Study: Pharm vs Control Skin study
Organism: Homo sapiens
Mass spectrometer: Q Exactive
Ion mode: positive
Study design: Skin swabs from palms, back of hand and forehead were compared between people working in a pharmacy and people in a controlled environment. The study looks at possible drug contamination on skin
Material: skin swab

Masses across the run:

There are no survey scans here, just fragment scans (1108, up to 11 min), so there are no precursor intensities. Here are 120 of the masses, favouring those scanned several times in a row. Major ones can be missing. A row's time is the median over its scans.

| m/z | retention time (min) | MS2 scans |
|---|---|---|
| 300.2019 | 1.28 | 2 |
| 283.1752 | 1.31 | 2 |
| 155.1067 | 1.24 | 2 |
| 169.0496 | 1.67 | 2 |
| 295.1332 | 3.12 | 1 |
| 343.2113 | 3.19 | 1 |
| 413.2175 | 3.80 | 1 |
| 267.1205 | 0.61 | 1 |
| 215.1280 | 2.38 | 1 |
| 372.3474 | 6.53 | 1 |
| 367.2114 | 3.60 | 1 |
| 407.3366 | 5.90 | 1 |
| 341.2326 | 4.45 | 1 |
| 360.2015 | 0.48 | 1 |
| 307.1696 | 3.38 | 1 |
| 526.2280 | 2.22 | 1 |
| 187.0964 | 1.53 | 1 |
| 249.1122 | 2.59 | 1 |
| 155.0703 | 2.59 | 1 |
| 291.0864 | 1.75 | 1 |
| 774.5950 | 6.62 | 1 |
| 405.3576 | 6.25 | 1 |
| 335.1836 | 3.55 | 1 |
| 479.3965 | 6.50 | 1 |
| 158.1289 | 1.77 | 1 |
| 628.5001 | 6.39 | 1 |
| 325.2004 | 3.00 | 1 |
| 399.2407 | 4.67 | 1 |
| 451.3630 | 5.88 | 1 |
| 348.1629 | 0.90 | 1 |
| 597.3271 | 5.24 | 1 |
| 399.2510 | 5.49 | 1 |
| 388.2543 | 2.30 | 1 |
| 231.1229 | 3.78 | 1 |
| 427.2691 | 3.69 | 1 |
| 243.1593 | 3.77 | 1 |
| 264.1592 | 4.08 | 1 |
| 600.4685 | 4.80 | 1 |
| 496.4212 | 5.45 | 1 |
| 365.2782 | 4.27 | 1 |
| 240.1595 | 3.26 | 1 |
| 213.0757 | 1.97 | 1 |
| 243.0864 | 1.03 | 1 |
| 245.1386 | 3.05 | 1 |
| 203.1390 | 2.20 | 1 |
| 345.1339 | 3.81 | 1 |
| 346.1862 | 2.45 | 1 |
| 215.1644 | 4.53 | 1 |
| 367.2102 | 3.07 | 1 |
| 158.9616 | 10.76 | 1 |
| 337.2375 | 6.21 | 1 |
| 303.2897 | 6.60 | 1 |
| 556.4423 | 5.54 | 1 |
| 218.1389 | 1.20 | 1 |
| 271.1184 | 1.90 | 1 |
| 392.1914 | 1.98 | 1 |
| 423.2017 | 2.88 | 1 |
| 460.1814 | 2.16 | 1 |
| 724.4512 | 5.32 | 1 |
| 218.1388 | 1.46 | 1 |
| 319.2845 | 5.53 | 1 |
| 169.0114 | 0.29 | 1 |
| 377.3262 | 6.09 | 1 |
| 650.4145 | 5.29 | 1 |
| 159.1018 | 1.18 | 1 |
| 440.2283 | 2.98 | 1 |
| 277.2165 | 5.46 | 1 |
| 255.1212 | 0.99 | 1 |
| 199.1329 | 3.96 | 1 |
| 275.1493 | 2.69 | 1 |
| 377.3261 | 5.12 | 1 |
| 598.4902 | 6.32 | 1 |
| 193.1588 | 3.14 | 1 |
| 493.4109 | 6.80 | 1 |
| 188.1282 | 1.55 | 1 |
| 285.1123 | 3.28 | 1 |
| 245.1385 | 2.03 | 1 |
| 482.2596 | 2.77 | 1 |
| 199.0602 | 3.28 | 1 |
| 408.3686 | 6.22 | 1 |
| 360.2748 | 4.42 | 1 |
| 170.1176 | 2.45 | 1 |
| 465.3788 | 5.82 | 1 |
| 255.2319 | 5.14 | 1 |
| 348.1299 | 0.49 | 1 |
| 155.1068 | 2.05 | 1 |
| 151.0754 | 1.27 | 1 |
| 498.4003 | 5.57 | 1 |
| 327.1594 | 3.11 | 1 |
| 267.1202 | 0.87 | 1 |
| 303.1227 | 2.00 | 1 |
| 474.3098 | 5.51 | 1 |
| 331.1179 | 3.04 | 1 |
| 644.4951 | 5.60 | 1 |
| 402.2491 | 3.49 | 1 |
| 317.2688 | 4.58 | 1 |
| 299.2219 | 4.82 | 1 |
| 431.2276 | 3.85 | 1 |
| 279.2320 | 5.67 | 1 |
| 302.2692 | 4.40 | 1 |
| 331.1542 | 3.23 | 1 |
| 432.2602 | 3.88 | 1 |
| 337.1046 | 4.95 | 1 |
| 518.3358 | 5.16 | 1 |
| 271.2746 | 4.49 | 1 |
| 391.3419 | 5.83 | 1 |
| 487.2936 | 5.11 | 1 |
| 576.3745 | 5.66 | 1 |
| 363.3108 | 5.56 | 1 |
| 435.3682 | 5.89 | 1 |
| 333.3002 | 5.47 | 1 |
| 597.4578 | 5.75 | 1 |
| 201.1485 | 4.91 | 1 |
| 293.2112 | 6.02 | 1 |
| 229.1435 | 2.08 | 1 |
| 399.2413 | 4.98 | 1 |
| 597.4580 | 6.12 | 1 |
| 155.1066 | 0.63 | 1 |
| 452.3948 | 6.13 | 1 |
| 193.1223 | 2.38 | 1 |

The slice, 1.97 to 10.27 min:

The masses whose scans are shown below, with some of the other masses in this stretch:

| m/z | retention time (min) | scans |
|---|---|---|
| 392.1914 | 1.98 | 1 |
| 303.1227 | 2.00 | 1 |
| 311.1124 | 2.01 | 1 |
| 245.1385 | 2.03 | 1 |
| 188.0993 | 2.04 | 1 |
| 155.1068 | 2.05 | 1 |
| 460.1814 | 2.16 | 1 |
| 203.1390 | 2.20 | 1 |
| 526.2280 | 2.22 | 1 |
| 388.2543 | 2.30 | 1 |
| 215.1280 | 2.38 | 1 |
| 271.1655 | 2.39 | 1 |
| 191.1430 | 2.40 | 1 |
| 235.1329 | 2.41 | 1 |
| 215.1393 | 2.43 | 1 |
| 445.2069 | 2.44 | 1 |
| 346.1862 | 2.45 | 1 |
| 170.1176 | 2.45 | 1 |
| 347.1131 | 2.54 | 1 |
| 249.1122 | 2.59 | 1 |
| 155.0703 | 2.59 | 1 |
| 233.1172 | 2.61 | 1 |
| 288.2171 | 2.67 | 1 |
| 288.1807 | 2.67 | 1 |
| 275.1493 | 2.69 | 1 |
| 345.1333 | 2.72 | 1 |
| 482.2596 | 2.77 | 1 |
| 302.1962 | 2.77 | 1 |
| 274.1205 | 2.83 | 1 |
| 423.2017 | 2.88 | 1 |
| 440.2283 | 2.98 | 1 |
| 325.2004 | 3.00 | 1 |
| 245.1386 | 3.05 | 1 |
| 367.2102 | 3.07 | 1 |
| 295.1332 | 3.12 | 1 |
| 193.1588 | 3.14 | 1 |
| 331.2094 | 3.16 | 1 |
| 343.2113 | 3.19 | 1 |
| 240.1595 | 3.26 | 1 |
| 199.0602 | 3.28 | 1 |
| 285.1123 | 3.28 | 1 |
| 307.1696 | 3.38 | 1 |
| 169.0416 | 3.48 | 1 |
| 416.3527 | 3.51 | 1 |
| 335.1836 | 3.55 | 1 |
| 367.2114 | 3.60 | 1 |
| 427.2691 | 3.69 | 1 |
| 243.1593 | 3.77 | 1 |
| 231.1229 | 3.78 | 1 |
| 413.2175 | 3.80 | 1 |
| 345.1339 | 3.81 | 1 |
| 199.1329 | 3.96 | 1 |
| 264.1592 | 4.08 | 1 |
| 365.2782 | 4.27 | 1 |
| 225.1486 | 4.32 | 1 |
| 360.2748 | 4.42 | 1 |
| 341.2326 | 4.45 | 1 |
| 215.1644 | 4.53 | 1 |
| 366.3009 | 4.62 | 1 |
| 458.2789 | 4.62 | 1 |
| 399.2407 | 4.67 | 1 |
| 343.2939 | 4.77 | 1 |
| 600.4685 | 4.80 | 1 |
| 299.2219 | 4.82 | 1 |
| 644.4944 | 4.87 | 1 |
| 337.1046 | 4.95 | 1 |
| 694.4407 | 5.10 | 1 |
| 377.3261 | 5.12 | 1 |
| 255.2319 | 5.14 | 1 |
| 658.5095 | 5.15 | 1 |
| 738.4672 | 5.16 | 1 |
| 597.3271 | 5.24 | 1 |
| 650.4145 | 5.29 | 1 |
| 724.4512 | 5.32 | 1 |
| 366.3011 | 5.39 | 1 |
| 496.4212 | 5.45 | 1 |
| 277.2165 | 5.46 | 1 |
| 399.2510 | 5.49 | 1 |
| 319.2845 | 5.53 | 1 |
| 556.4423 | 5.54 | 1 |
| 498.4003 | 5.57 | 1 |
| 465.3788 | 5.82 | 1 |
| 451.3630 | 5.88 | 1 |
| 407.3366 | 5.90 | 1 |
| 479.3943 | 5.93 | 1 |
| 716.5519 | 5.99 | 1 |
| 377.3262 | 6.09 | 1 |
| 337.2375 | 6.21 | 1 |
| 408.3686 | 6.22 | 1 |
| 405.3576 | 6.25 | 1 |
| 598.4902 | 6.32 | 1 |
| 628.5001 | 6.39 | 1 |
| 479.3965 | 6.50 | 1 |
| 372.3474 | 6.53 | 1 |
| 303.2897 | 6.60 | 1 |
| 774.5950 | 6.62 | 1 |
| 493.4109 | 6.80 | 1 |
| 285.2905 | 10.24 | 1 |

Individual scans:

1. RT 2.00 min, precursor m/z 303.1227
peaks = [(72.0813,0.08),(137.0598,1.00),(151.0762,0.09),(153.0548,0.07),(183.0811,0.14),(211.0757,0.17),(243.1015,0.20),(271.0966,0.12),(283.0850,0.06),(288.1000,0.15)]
Ion formula C17H19O5+; adduct and structure open.
Possible structures for C17H18O5 [M+H]+ (probability):
  COc1cc(C2Oc3cc(OC)c(O)cc3C2C)ccc1O (9%)
  Griffithane D, COC1=CC(=O)C(CCCc2ccc(O)c(OC)c2)=CC1=O (8%)
  COC1=CC(=O)C(C(C)Cc2ccc(OC)c(O)c2)=CC1=O (5%)
  not listed (78%)
Peak formulas, by exact mass:
  288.1000 C16H16O5+•
  271.0966 C16H15O4+ loss of CH4O
  243.1015 C15H15O3+ loss of C2H4O2
  211.0757 C14H11O2+ loss of C3H8O3
  183.0811 C13H11O+ loss of C4H8O4
  153.0548 C8H9O3+ loss of C9H10O2
  151.0762 C9H11O2+ loss of C8H8O3
  137.0598 C8H9O2+ loss of C9H10O3

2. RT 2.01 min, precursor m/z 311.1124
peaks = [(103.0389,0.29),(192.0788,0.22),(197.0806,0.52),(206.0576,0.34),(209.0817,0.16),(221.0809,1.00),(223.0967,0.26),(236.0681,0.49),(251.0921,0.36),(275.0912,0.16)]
Ion formula C15H19O7+; adduct and structure open.
Peak formulas, by exact mass:
  275.0912 C15H15O5+ loss of 2 H2O
  251.0921 C13H15O5+ loss of C2H4O2
  236.0681 C12H12O5+•
  223.0967 C12H15O4+ loss of C3H4O3
  221.0809 C12H13O4+ loss of C3H6O3
  209.0817 C11H13O4+ loss of C4H6O3
  206.0576 C11H10O4+•
  197.0806 C10H13O4+ loss of C5H6O3
  192.0788 C11H12O3+•
  103.0389 C4H7O3+

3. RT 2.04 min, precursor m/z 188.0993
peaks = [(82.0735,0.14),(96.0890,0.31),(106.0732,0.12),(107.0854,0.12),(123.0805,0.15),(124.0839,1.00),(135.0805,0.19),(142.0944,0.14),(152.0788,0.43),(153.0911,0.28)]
Ion formula probably C9H15O4+. The selected precursor is its M+1 isotope peak.

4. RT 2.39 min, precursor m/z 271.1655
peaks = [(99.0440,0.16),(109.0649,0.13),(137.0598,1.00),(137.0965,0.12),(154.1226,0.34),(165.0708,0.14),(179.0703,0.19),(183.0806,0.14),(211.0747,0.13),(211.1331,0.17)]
Ion formula probably C13H23N2O4+. Another ion of the same compound would help confirm this.
Peak formulas, by exact mass:
  211.1331 C12H19O3+ loss of CH4N2O
  179.0703 C10H11O3+
  154.1226 C9H16NO+ loss of C4H7NO3
  137.0965 C9H13O+ loss of C4H10N2O3
  137.0598 C8H9O2+ loss of C5H14N2O2
  109.0649 C7H9O+ loss of C6H14N2O3
  99.0440 C5H7O2+ loss of C8H16N2O2

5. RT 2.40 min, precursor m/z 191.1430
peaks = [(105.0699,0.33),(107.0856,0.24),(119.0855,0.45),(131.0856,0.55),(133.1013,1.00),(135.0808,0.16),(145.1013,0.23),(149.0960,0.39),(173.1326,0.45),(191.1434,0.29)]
Ion formula C13H19O+; adduct and structure open.
Peak formulas, by exact mass:
  191.1434 C13H19O+ precursor
  173.1326 C13H17+ loss of H2O
  149.0960 C10H13O+ loss of C3H6
  145.1013 C11H13+ loss of C2H6O
  135.0808 C9H11O+ loss of C4H8
  133.1013 C10H13+ loss of C3H6O
  131.0856 C10H11+ loss of C3H8O
  119.0855 C9H11+ loss of C4H8O
  107.0856 C8H11+ loss of C5H8O
  105.0699 C8H9+ loss of C5H10O

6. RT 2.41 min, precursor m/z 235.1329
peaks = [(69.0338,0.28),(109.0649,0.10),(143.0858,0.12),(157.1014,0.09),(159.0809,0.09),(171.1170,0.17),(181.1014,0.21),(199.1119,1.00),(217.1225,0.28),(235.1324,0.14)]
C14H19O3+; most likely C14H18O3 as [M+H]+. No structure assigned.
Peak formulas, by exact mass:
  235.1324 C14H19O3+ precursor
  217.1225 C14H17O2+ loss of H2O
  199.1119 C14H15O+ loss of 2 H2O
  181.1014 C14H13+ loss of 3 H2O
  171.1170 C13H15+ loss of CH2O2 + H2O
  159.0809 C11H11O+ loss of C3H8O2
  157.1014 C12H13+ loss of C2H6O3
  143.0858 C11H11+ loss of C3H8O3
  109.0649 C7H9O+ loss of C7H10O2
  69.0338 C4H5O+ loss of C10H14O2

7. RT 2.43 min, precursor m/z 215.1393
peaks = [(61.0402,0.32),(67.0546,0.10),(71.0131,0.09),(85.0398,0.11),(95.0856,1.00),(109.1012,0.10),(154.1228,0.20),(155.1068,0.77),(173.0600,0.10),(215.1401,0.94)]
C10H19N2O3+; most likely C10H18N2O3 as [M+H]+. No structure assigned.
Possible structures for C10H18N2O3 [M+H]+ (probability):
  Dethiobiotin, CC1NC(=O)NC1CCCCCC(=O)O (28%)
  not listed (72%)
Peak formulas, by exact mass:
  215.1401 C10H19N2O3+ precursor
  155.1068 C9H15O2+ loss of CH4N2O
  154.1228 C9H16NO+ loss of CH3NO2
  109.1012 C8H13+ loss of C2H6N2O3
  95.0856 C7H11+ loss of C3H8N2O3
  85.0398 C3H5N2O+ loss of C7H14O2
  71.0131 C3H3O2+ loss of C7H16N2O
  67.0546 C5H7+ loss of C5H12N2O3

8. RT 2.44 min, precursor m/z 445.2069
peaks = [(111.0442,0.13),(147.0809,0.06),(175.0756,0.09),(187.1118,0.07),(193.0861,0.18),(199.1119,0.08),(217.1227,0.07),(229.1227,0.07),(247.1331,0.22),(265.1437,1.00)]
[M+H]+ of C21H32O10; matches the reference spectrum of CC(C=CC1(O)C2(C)COC1(C)CC(OC1OC(CO)C(O)C(O)C1O)C2)=CC(=O)O. Isomers are not excluded.
Peak formulas, by exact mass:
  265.1437 C15H21O4+ loss of C6H12O6
  247.1331 C15H19O3+ loss of C6H14O7
  229.1227 C15H17O2+
  217.1227 C14H17O2+
  199.1119 C14H15O+
  193.0861 C11H13O3+
  187.1118 C13H15O+
  175.0756 C11H11O2+
  147.0809 C10H11O+
  111.0442 C6H7O2+

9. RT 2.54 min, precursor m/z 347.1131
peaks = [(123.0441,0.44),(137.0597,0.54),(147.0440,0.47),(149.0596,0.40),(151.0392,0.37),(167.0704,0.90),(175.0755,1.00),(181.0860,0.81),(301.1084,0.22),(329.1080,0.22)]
C18H19O7+; most likely C18H18O7 as [M+H]+. No structure assigned.
Peak formulas, by exact mass:
  181.0860 C10H13O3+ loss of C8H6O4
  175.0755 C11H11O2+ loss of C7H8O5
  167.0704 C9H11O3+ loss of C9H8O4
  151.0392 C8H7O3+ loss of C10H12O4
  149.0596 C9H9O2+ loss of C9H10O5
  147.0440 C9H7O2+
  137.0597 C8H9O2+
  123.0441 C7H7O2+

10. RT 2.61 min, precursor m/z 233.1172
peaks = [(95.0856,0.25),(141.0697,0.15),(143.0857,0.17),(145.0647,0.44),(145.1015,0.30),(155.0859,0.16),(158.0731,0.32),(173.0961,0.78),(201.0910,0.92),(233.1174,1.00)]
Ion formula C14H17O3+; adduct and structure open.
Peak formulas, by exact mass:
  233.1174 C14H17O3+ precursor
  201.0910 C13H13O2+ loss of CH4O
  173.0961 C12H13O+ loss of C2H4O2
  158.0731 C11H10O+•
  155.0859 C12H11+ loss of C2H6O3
  145.1015 C11H13+ loss of C3H4O3
  145.0647 C10H9O+ loss of C4H8O2
  143.0857 C11H11+ loss of C3H6O3
  141.0697 C11H9+ loss of C3H8O3
  95.0856 C7H11+ loss of C7H6O3

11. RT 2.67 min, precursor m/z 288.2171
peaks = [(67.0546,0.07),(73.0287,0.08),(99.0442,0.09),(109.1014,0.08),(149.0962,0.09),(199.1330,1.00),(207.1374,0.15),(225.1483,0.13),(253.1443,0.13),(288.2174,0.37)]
Ion formula C15H30NO4+; adduct and structure open.
Peak formulas, by exact mass:
  288.2174 C15H30NO4+ precursor
  225.1483 C13H21O3+
  207.1374 C13H19O2+
  199.1330 C11H19O3+ loss of C4H11NO
  149.0962 C10H13O+
  109.1014 C8H13+ loss of C7H17NO4
  99.0442 C5H7O2+ loss of C10H23NO2
  73.0287 C3H5O2+
  67.0546 C5H7+

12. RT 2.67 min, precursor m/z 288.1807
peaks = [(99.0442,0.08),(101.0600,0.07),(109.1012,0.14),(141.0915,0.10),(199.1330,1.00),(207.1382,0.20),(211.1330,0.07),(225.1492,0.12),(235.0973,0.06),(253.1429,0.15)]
Ion formula C14H26NO5+; adduct and structure open.
Peak formulas, by exact mass:
  253.1429 C14H21O4+ loss of H2O + NH3
  225.1492 C13H21O3+ loss of CH5NO2
  211.1330 C12H19O3+ loss of C2H7NO2
  207.1382 C13H19O2+
  199.1330 C11H19O3+ loss of C3H7NO2
  141.0915 C8H13O2+ loss of C6H13NO3
  109.1012 C8H13+ loss of C6H13NO5
  101.0600 C5H9O2+ loss of C9H17NO3
  99.0442 C5H7O2+ loss of C9H19NO3

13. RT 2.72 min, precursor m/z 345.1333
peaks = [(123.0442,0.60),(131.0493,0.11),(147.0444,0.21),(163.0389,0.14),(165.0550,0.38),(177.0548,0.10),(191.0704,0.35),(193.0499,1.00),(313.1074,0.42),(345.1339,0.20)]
Ion formula C19H21O6+; adduct and structure open.
Peak formulas, by exact mass:
  345.1339 C19H21O6+ precursor
  313.1074 C18H17O5+ loss of CH4O
  193.0499 C10H9O4+ loss of C9H12O2
  191.0704 C11H11O3+ loss of C8H10O3
  177.0548 C10H9O3+ loss of C9H12O3
  165.0550 C9H9O3+ loss of C10H12O3
  163.0389 C9H7O3+ loss of C10H14O3
  147.0444 C9H7O2+ loss of C10H14O4
  131.0493 C9H7O+
  123.0442 C7H7O2+

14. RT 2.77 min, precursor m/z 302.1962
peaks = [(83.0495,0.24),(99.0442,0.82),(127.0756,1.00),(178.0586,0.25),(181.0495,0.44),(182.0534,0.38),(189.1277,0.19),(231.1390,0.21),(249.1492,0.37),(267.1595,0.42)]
C15H28NO5+; most likely C15H24O5 as [M+NH4]+. No structure assigned.
Peak formulas, by exact mass:
  267.1595 C15H23O4+ loss of H2O + NH3
  249.1492 C15H21O3+ loss of 2 H2O + NH3
  231.1390 C15H19O2+
  189.1277 C13H17O+
  127.0756 C7H11O2+ loss of C8H17NO3
  99.0442 C5H7O2+
  83.0495 C5H7O+

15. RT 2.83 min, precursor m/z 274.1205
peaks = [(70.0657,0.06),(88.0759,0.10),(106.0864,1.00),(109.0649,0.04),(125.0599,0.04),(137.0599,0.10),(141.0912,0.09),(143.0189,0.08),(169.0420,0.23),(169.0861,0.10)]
Low-mass fragments fit 169.0861 C9H13O3+, 141.0912 C8H13O2+, 137.0599 C8H9O2+, 106.0864 C4H12NO2+, 88.0759 C4H10NO+. Ranked ion formulas (unconfirmed): C12H21NO4P+, score 0.28; C13H21ClNO3+, score 0.08. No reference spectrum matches.

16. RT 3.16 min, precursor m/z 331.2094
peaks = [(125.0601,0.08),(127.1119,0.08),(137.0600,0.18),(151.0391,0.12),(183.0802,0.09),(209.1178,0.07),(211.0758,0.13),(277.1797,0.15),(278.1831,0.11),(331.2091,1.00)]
Ion formula probably C15H32NaO6+. Another ion of the same compound would help confirm this.

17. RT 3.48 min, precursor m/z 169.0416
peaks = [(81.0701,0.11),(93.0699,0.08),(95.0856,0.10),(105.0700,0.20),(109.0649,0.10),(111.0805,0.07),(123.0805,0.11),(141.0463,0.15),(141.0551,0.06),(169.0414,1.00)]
Mass differences fit CO to 141.0463. Low-mass fragments fit 109.0649 C7H9O+, 105.0700 C8H9+, 93.0699 C7H9+, 81.0701 C6H9+. Ranked ion formulas (unconfirmed): C9H10ClO+, score 0.40. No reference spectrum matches.

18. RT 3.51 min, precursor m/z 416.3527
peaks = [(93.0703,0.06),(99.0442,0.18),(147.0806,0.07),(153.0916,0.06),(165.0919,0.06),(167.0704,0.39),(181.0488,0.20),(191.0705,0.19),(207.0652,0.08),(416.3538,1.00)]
Low-mass fragments fit 167.0704 C9H11O3+, 153.0916 C9H13O2+, 99.0442 C5H7O2+, 93.0703 C7H9+. No confident formula. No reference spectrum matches.

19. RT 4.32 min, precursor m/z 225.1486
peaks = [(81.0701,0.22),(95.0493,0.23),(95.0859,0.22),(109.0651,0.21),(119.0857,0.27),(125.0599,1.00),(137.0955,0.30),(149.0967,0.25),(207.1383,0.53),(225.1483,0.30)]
C13H21O3+; most likely C13H20O3 as [M+H]+. No structure assigned.
Peak formulas, by exact mass:
  225.1483 C13H21O3+ precursor
  207.1383 C13H19O2+ loss of H2O
  149.0967 C10H13O+ loss of C3H8O2
  137.0955 C9H13O+ loss of C4H8O2
  125.0599 C7H9O2+ loss of C6H12O
  119.0857 C9H11+ loss of C4H10O3
  109.0651 C7H9O+ loss of C6H12O2
  95.0859 C7H11+ loss of C6H10O3
  95.0493 C6H7O+ loss of C7H14O2
  81.0701 C6H9+ loss of C7H12O3

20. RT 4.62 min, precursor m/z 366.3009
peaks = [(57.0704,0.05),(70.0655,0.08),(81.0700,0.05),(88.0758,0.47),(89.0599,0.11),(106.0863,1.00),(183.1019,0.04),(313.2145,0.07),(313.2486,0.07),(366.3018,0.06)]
Tentatively the lipid FA 18:3 amide of diethanolamine (C22H39NO3, [M+H]+).
Peak formulas, by exact mass:
  366.3018 C22H40NO3+ precursor
  183.1019 C10H15O3+ loss of C12H25N
  106.0863 C4H12NO2+
  88.0758 C4H10NO+
  81.0700 C6H9+
  70.0655 C4H8N+
  57.0704 C4H9+

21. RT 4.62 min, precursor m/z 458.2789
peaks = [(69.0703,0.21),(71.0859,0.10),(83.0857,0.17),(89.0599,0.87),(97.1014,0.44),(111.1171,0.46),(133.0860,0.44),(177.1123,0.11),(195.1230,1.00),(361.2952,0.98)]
Low-mass fragments fit 133.0860 C6H13O3+, 111.1171 C8H15+, 97.1014 C7H13+, 89.0599 C4H9O2+, 83.0857 C6H11+, 71.0859 C5H11+, 69.0703 C5H9+. Often a marker: 133.0860 (polyethylene glycol unit), 89.0599 (polyethylene glycol unit); isomers are possible. No confident formula. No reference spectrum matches.

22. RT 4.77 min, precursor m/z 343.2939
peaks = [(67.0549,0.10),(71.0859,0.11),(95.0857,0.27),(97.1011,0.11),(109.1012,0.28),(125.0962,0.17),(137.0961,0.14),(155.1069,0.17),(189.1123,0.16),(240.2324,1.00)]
Low-mass fragments fit 155.1069 C9H15O2+, 137.0961 C9H13O+, 125.0962 C8H13O+, 109.1012 C8H13+, 97.1011 C7H13+, 95.0857 C7H11+, 71.0859 C5H11+. No confident formula. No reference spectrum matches.

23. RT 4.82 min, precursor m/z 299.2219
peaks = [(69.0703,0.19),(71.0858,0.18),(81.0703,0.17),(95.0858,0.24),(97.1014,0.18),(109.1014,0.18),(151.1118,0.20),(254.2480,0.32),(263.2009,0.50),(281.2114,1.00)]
C17H31O4+; most likely C17H30O4 as [M+H]+. No structure assigned.
Peak formulas, by exact mass:
  281.2114 C17H29O3+ loss of H2O
  263.2009 C17H27O2+ loss of 2 H2O
  151.1118 C10H15O+ loss of C7H16O3
  109.1014 C8H13+ loss of C9H18O4
  97.1014 C7H13+
  95.0858 C7H11+
  81.0703 C6H9+
  71.0858 C5H11+
  69.0703 C5H9+

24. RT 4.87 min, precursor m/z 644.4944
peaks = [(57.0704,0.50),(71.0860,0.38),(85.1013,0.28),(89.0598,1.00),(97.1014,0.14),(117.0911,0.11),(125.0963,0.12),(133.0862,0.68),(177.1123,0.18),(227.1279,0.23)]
[M+NH4]+ of C32H66O11; a weak lead is CCCCCCCCCCCCOCCOCCOCCOCCOCCOCCOCCOCCOCCOCCO or something close to it. Likely class: Organooxygen compounds.
Peak formulas, by exact mass:
  227.1279 C12H19O4+
  177.1123 C8H17O4+
  133.0862 C6H13O3+
  125.0963 C8H13O+
  117.0911 C6H13O2+
  97.1014 C7H13+
  89.0598 C4H9O2+
  85.1013 C6H13+
  71.0860 C5H11+
  57.0704 C4H9+

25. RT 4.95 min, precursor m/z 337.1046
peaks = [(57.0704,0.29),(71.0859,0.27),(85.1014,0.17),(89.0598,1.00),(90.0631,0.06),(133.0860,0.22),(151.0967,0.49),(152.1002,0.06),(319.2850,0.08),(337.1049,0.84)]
Ion formula probably C18H18NaO5+. This spectrum alone may not be enough to confirm it.
Peak formulas, by exact mass:
  337.1049 C18H18NaO5+ precursor
  85.1014 C6H13+
  71.0859 C5H11+
  57.0704 C4H9+

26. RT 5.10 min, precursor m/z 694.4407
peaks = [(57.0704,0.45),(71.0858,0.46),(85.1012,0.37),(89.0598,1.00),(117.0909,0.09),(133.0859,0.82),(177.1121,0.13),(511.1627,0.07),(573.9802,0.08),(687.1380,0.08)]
[M+NH4]+ of C31H64O13S; a weak lead is CCCCCCCCCCCCCOCCOCCOCCOCCOCCOCCOCCOCCOCCOS(=O)(=O)O or something close to it.
Possible structures for C31H64O13S [M+NH4]+ (probability):
  CCCCCCCCCCCCCOCCOCCOCCOCCOCCOCCOCCOCCOCCOS(=O)(=O)O (32%)
  not listed (68%)
Peak formulas, by exact mass:
  177.1121 C8H17O4+
  133.0859 C6H13O3+
  117.0909 C6H13O2+
  89.0598 C4H9O2+
  85.1012 C6H13+
  71.0858 C5H11+
  57.0704 C4H9+

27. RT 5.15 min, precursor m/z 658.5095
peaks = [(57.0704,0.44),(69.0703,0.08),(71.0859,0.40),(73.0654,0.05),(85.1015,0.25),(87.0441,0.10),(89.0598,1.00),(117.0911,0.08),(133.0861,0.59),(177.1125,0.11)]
[M+NH4]+ of C33H68O11; a weak lead is C13-Alcohol-10-ethoxylate, CCCCCCCCCCCCCOCCOCCOCCOCCOCCOCCOCCOCCOCCOCCO or something close to it. Likely class: Organooxygen compounds.
Possible structures for C33H68O11 [M+NH4]+ (probability):
  C13-Alcohol-10-ethoxylate, CCCCCCCCCCCCCOCCOCCOCCOCCOCCOCCOCCOCCOCCOCCO (38%)
  CC(C)CCCCCCCCCCOCCOCCOCCOCCOCCOCCOCCOCCOCCOCCO (4%)
  not listed (58%)
Peak formulas, by exact mass:
  177.1125 C8H17O4+
  133.0861 C6H13O3+
  117.0911 C6H13O2+
  89.0598 C4H9O2+
  87.0441 C4H7O2+
  85.1015 C6H13+
  73.0654 C4H9O+
  71.0859 C5H11+
  69.0703 C5H9+
  57.0704 C4H9+

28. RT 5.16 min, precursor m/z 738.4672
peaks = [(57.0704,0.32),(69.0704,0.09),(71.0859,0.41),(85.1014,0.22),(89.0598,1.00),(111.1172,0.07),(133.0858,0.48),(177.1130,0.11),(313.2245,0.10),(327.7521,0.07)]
Low-mass fragments fit 133.0858 C6H13O3+, 111.1172 C8H15+, 89.0598 C4H9O2+, 85.1014 C6H13+, 71.0859 C5H11+, 69.0704 C5H9+, 57.0704 C4H9+. Often a marker: 133.0858 (polyethylene glycol unit), 89.0598 (polyethylene glycol unit); isomers are possible. Ranked ion formulas (unconfirmed): C40H65N3NaO8+, score 0.17. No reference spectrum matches.

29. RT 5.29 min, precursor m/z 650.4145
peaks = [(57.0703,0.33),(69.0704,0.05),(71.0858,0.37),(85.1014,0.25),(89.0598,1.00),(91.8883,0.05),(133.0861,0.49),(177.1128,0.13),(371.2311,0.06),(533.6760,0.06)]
C29H64NO12S+; most likely C29H60O12S as [M+NH4]+. No structure assigned.
Possible structures for C29H60O12S [M+NH4]+ (probability):
  CCCCCCCCCCCCCOCCOCCOCCOCCOCCOCCOCCOCCOS(=O)(=O)O (48%)
  not listed (52%)
Peak formulas, by exact mass:
  177.1128 C8H17O4+
  133.0861 C6H13O3+
  89.0598 C4H9O2+
  85.1014 C6H13+
  71.0858 C5H11+
  69.0704 C5H9+
  57.0703 C4H9+

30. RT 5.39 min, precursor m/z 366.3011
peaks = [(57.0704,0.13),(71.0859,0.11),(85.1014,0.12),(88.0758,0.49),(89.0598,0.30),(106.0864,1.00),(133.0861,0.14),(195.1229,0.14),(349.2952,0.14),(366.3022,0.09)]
Tentatively the lipid FA 18:3 amide of diethanolamine (C22H39NO3, [M+H]+).
Peak formulas, by exact mass:
  366.3022 C22H40NO3+ precursor
  106.0864 C4H12NO2+
  88.0758 C4H10NO+
  85.1014 C6H13+
  71.0859 C5H11+
  57.0704 C4H9+

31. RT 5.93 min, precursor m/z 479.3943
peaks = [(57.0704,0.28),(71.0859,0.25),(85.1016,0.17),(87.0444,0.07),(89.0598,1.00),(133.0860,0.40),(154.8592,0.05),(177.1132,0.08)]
[M+H]+ of C26H54O7; a weak lead is 3,6,9,12,15,18-Hexaoxadotriacontan-1-ol, CCCCCCCCCCCCCCOCCOCCOCCOCCOCCOCCO or something close to it. Likely class: Organooxygen compounds.
Peak formulas, by exact mass:
  87.0444 C4H7O2+
  85.1016 C6H13+
  71.0859 C5H11+
  57.0704 C4H9+

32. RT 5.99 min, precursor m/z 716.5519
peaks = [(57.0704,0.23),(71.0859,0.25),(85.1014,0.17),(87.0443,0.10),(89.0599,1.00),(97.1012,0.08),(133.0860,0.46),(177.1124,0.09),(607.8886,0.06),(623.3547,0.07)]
[M+NH4]+ of C36H74O12; a weak lead is CCCCCCCCCCCCCCOCCOCCOCCOCCOCCOCCOCCOCCOCCOCCOCCO or something close to it.
Peak formulas, by exact mass:
  177.1124 C8H17O4+
  133.0860 C6H13O3+
  97.1012 C7H13+
  89.0599 C4H9O2+
  87.0443 C4H7O2+
  85.1014 C6H13+
  71.0859 C5H11+
  57.0704 C4H9+

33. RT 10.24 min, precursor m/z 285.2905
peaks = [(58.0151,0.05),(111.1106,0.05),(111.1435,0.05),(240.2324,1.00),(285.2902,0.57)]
[M+H]+ of C17H36N2O; a weak lead is N-[3-(Dimethylamino)propyl]dodecanamide, CCCCCCCCCCCC(=O)NCCCN(C)C or something close to it.
Possible structures for C17H36N2O [M+H]+ (probability):
  N-[3-(Dimethylamino)propyl]dodecanamide, CCCCCCCCCCCC(=O)NCCCN(C)C (47%)
  N-[2-(dimethylamino)ethyl]tridecanamide, CCCCCCCCCCCCC(=O)NCCN(C)C (11%)
  not listed (42%)
Peak formulas, by exact mass:
  285.2902 C17H37N2O+ precursor
  240.2324 C15H30NO+ loss of C2H7N

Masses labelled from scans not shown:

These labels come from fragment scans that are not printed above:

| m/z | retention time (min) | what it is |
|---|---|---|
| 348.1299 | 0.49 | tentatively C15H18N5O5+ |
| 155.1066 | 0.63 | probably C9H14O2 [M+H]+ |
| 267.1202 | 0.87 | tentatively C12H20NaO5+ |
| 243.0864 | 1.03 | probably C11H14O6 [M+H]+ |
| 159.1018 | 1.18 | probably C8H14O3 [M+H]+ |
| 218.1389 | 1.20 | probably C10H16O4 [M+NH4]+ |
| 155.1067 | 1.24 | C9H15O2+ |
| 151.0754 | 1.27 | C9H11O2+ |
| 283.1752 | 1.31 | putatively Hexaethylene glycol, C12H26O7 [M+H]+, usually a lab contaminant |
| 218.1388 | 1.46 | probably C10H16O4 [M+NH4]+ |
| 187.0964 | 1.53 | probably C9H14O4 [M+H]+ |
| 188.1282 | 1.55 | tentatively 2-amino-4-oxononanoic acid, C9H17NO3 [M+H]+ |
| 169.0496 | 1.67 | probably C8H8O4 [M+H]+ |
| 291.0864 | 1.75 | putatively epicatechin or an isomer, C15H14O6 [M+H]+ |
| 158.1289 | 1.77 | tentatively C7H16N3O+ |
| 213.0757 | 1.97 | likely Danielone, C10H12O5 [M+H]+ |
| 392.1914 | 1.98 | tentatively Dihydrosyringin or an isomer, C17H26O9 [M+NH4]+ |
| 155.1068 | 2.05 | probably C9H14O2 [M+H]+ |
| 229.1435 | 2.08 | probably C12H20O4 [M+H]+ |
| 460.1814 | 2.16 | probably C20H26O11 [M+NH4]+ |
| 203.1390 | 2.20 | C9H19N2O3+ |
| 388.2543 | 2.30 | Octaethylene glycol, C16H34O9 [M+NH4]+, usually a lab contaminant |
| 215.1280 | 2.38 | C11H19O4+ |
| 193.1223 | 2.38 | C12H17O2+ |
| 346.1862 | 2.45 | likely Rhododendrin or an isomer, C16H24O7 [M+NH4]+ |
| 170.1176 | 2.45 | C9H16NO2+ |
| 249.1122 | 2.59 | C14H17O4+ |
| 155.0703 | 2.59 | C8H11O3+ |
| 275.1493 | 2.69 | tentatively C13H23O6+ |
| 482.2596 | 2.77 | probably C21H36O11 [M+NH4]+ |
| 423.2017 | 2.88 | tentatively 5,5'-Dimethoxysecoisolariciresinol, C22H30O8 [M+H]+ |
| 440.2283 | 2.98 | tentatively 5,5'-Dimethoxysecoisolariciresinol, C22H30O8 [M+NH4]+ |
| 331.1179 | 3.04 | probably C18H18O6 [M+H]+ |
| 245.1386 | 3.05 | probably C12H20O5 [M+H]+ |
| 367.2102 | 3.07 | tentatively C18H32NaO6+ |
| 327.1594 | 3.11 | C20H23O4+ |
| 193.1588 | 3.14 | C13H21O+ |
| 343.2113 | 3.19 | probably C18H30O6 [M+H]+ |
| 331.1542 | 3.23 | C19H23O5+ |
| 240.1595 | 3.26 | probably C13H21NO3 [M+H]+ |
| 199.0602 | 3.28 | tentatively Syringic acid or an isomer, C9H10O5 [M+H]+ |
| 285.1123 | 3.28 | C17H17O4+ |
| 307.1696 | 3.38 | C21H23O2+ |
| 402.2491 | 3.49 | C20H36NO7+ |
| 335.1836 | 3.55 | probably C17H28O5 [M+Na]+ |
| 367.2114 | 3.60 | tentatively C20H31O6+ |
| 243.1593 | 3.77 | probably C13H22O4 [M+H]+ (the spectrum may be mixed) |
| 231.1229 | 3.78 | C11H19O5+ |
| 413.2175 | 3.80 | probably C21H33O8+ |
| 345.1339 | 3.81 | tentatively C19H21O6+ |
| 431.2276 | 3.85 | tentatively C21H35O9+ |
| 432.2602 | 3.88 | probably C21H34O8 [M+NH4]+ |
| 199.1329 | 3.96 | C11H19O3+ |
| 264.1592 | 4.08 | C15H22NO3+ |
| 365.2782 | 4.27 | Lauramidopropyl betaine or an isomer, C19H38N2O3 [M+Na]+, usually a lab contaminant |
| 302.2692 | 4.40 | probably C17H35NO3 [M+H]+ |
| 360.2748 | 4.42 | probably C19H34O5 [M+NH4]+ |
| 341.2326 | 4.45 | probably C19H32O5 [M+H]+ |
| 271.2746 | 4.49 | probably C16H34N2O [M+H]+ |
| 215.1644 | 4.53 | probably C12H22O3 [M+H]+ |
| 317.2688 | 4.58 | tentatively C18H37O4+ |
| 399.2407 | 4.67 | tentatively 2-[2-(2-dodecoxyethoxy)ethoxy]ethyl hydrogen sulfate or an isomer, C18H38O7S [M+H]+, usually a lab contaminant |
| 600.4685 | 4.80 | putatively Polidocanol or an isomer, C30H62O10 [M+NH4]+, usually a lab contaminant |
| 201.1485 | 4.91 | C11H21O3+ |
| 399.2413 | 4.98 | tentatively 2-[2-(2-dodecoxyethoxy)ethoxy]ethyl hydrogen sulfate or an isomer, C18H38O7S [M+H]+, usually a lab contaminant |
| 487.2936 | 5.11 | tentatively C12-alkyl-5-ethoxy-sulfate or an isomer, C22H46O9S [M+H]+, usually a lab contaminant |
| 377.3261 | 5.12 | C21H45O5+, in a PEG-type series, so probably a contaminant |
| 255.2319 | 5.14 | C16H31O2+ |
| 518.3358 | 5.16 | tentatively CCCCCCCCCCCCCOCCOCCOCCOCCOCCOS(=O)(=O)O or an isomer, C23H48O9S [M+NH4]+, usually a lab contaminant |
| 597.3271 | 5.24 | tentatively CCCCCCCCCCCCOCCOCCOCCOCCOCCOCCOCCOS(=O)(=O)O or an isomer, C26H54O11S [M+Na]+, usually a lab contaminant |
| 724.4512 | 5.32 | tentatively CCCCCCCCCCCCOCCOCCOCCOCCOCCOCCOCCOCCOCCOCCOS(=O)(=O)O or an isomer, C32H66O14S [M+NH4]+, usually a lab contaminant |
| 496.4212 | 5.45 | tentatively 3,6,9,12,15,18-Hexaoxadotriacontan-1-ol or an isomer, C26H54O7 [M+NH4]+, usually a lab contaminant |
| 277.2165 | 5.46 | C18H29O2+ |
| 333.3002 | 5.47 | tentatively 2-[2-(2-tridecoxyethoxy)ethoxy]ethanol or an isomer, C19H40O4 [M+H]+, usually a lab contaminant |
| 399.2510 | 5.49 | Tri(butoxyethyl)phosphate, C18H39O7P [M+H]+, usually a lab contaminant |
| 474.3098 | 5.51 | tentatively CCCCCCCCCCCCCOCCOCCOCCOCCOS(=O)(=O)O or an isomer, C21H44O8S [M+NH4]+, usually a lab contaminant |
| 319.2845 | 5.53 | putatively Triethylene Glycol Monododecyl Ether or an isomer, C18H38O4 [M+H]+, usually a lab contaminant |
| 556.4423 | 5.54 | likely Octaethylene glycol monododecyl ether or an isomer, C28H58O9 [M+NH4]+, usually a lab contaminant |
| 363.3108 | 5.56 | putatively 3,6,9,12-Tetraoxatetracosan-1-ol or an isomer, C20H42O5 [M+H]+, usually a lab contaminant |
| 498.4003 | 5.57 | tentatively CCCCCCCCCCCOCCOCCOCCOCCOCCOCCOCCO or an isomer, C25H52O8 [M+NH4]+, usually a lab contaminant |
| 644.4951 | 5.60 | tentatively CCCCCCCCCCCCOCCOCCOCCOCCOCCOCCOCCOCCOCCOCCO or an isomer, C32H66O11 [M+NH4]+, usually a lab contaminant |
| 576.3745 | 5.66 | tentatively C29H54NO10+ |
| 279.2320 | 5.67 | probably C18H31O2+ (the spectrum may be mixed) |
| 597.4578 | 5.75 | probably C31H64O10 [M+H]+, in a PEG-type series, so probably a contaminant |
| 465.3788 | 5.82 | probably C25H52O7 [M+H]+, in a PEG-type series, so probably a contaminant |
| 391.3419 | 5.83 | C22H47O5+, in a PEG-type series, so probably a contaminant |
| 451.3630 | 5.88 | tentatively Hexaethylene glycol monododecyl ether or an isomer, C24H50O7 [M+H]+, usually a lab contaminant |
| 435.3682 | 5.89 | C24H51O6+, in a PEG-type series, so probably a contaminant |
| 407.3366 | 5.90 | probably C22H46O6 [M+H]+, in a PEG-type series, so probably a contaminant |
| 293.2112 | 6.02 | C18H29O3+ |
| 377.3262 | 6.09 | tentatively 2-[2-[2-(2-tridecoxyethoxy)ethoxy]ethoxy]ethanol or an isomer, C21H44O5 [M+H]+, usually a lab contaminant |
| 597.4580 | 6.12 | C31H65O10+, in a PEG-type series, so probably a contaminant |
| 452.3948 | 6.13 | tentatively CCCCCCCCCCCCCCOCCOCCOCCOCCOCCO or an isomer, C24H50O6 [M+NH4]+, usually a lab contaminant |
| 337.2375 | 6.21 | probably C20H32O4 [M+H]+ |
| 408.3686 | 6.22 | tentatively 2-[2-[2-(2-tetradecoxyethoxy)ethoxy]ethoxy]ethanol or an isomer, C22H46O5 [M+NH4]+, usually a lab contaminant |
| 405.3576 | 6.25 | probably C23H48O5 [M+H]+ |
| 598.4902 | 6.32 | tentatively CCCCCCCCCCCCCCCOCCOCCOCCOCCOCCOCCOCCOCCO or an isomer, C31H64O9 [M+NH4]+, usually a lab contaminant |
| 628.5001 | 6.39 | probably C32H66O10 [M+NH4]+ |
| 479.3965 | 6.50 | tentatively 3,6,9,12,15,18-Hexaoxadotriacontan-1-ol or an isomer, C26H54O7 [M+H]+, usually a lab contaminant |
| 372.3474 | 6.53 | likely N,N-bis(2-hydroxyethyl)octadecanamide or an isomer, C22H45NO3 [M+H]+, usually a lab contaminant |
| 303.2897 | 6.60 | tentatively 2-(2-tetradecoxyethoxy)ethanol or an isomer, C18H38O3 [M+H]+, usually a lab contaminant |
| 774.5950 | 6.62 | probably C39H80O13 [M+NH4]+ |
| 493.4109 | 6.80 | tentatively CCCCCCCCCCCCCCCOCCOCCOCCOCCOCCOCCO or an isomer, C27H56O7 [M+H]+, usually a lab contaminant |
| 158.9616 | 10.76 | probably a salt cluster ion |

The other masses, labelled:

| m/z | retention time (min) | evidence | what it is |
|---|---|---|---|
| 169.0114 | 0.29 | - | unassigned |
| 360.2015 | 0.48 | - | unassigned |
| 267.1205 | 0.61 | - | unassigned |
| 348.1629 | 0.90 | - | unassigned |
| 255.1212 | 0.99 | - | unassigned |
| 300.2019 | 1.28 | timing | probably [M+NH4]+ of the molecule that gives 283.1752 (putatively Hexaethylene glycol), usually a lab contaminant |
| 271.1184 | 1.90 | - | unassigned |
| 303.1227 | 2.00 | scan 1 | C17H19O5+ |
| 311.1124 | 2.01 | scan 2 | C15H19O7+ |
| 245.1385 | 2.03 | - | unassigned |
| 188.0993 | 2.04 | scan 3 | perhaps an isotope peak of C9H15O4+ |
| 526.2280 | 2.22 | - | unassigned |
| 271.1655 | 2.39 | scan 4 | tentatively C13H23N2O4+ |
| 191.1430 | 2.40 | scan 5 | C13H19O+ |
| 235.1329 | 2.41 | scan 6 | probably C14H18O3 [M+H]+ |
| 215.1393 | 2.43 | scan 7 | probably C10H18N2O3 [M+H]+ |
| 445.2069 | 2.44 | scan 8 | putatively CC(C=CC1(O)C2(C)COC1(C)CC(OC1OC(CO)C(O)C(O)C1O)C2)=CC(=O)O or an isomer, C21H32O10 [M+H]+ |
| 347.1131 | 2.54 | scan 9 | probably C18H18O7 [M+H]+ |
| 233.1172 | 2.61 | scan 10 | C14H17O3+ |
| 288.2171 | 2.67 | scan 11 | C15H30NO4+ |
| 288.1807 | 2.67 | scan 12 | C14H26NO5+ |
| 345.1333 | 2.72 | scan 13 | C19H21O6+ |
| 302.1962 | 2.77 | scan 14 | probably C15H24O5 [M+NH4]+ |
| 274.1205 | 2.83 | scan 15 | unassigned |
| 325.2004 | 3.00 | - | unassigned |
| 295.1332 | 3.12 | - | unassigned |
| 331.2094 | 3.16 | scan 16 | tentatively C15H32NaO6+ |
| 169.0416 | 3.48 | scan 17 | unassigned |
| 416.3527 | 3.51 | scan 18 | unassigned |
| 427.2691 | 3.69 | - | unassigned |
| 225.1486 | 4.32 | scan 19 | probably C13H20O3 [M+H]+ |
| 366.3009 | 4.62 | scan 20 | tentatively FA 18:3 amide of diethanolamine, C22H39NO3 [M+H]+ |
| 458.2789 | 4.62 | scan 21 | unassigned |
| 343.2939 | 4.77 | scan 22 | unassigned |
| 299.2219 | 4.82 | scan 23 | probably C17H30O4 [M+H]+ |
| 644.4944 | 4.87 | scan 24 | tentatively CCCCCCCCCCCCOCCOCCOCCOCCOCCOCCOCCOCCOCCOCCO or an isomer, C32H66O11 [M+NH4]+, usually a lab contaminant |
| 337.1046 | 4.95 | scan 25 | tentatively C18H18NaO5+ |
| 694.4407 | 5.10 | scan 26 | tentatively CCCCCCCCCCCCCOCCOCCOCCOCCOCCOCCOCCOCCOCCOS(=O)(=O)O or an isomer, C31H64O13S [M+NH4]+, usually a lab contaminant |
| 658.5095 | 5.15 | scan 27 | tentatively C13-Alcohol-10-ethoxylate or an isomer, C33H68O11 [M+NH4]+, usually a lab contaminant |
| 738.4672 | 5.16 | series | probably a PEG-type polymer or detergent, in a series with steps of C2H4O |
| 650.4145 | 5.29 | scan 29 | probably C29H60O12S [M+NH4]+, in a PEG-type series, so probably a contaminant |
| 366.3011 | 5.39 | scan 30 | tentatively FA 18:3 amide of diethanolamine, C22H39NO3 [M+H]+ |
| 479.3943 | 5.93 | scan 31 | tentatively 3,6,9,12,15,18-Hexaoxadotriacontan-1-ol or an isomer, C26H54O7 [M+H]+, usually a lab contaminant |
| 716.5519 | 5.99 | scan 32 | tentatively CCCCCCCCCCCCCCOCCOCCOCCOCCOCCOCCOCCOCCOCCOCCOCCO or an isomer, C36H74O12 [M+NH4]+, usually a lab contaminant |
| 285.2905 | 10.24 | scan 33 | tentatively N-[3-(Dimethylamino)propyl]dodecanamide or an isomer, C17H36N2O [M+H]+, usually a lab contaminant |

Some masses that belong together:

- At 1.31 min, 2 masses probably come from one molecule, putatively Hexaethylene glycol (C12H26O7), usually a lab contaminant: 283.1752 [M+H]+ and 300.2019 [M+NH4]+.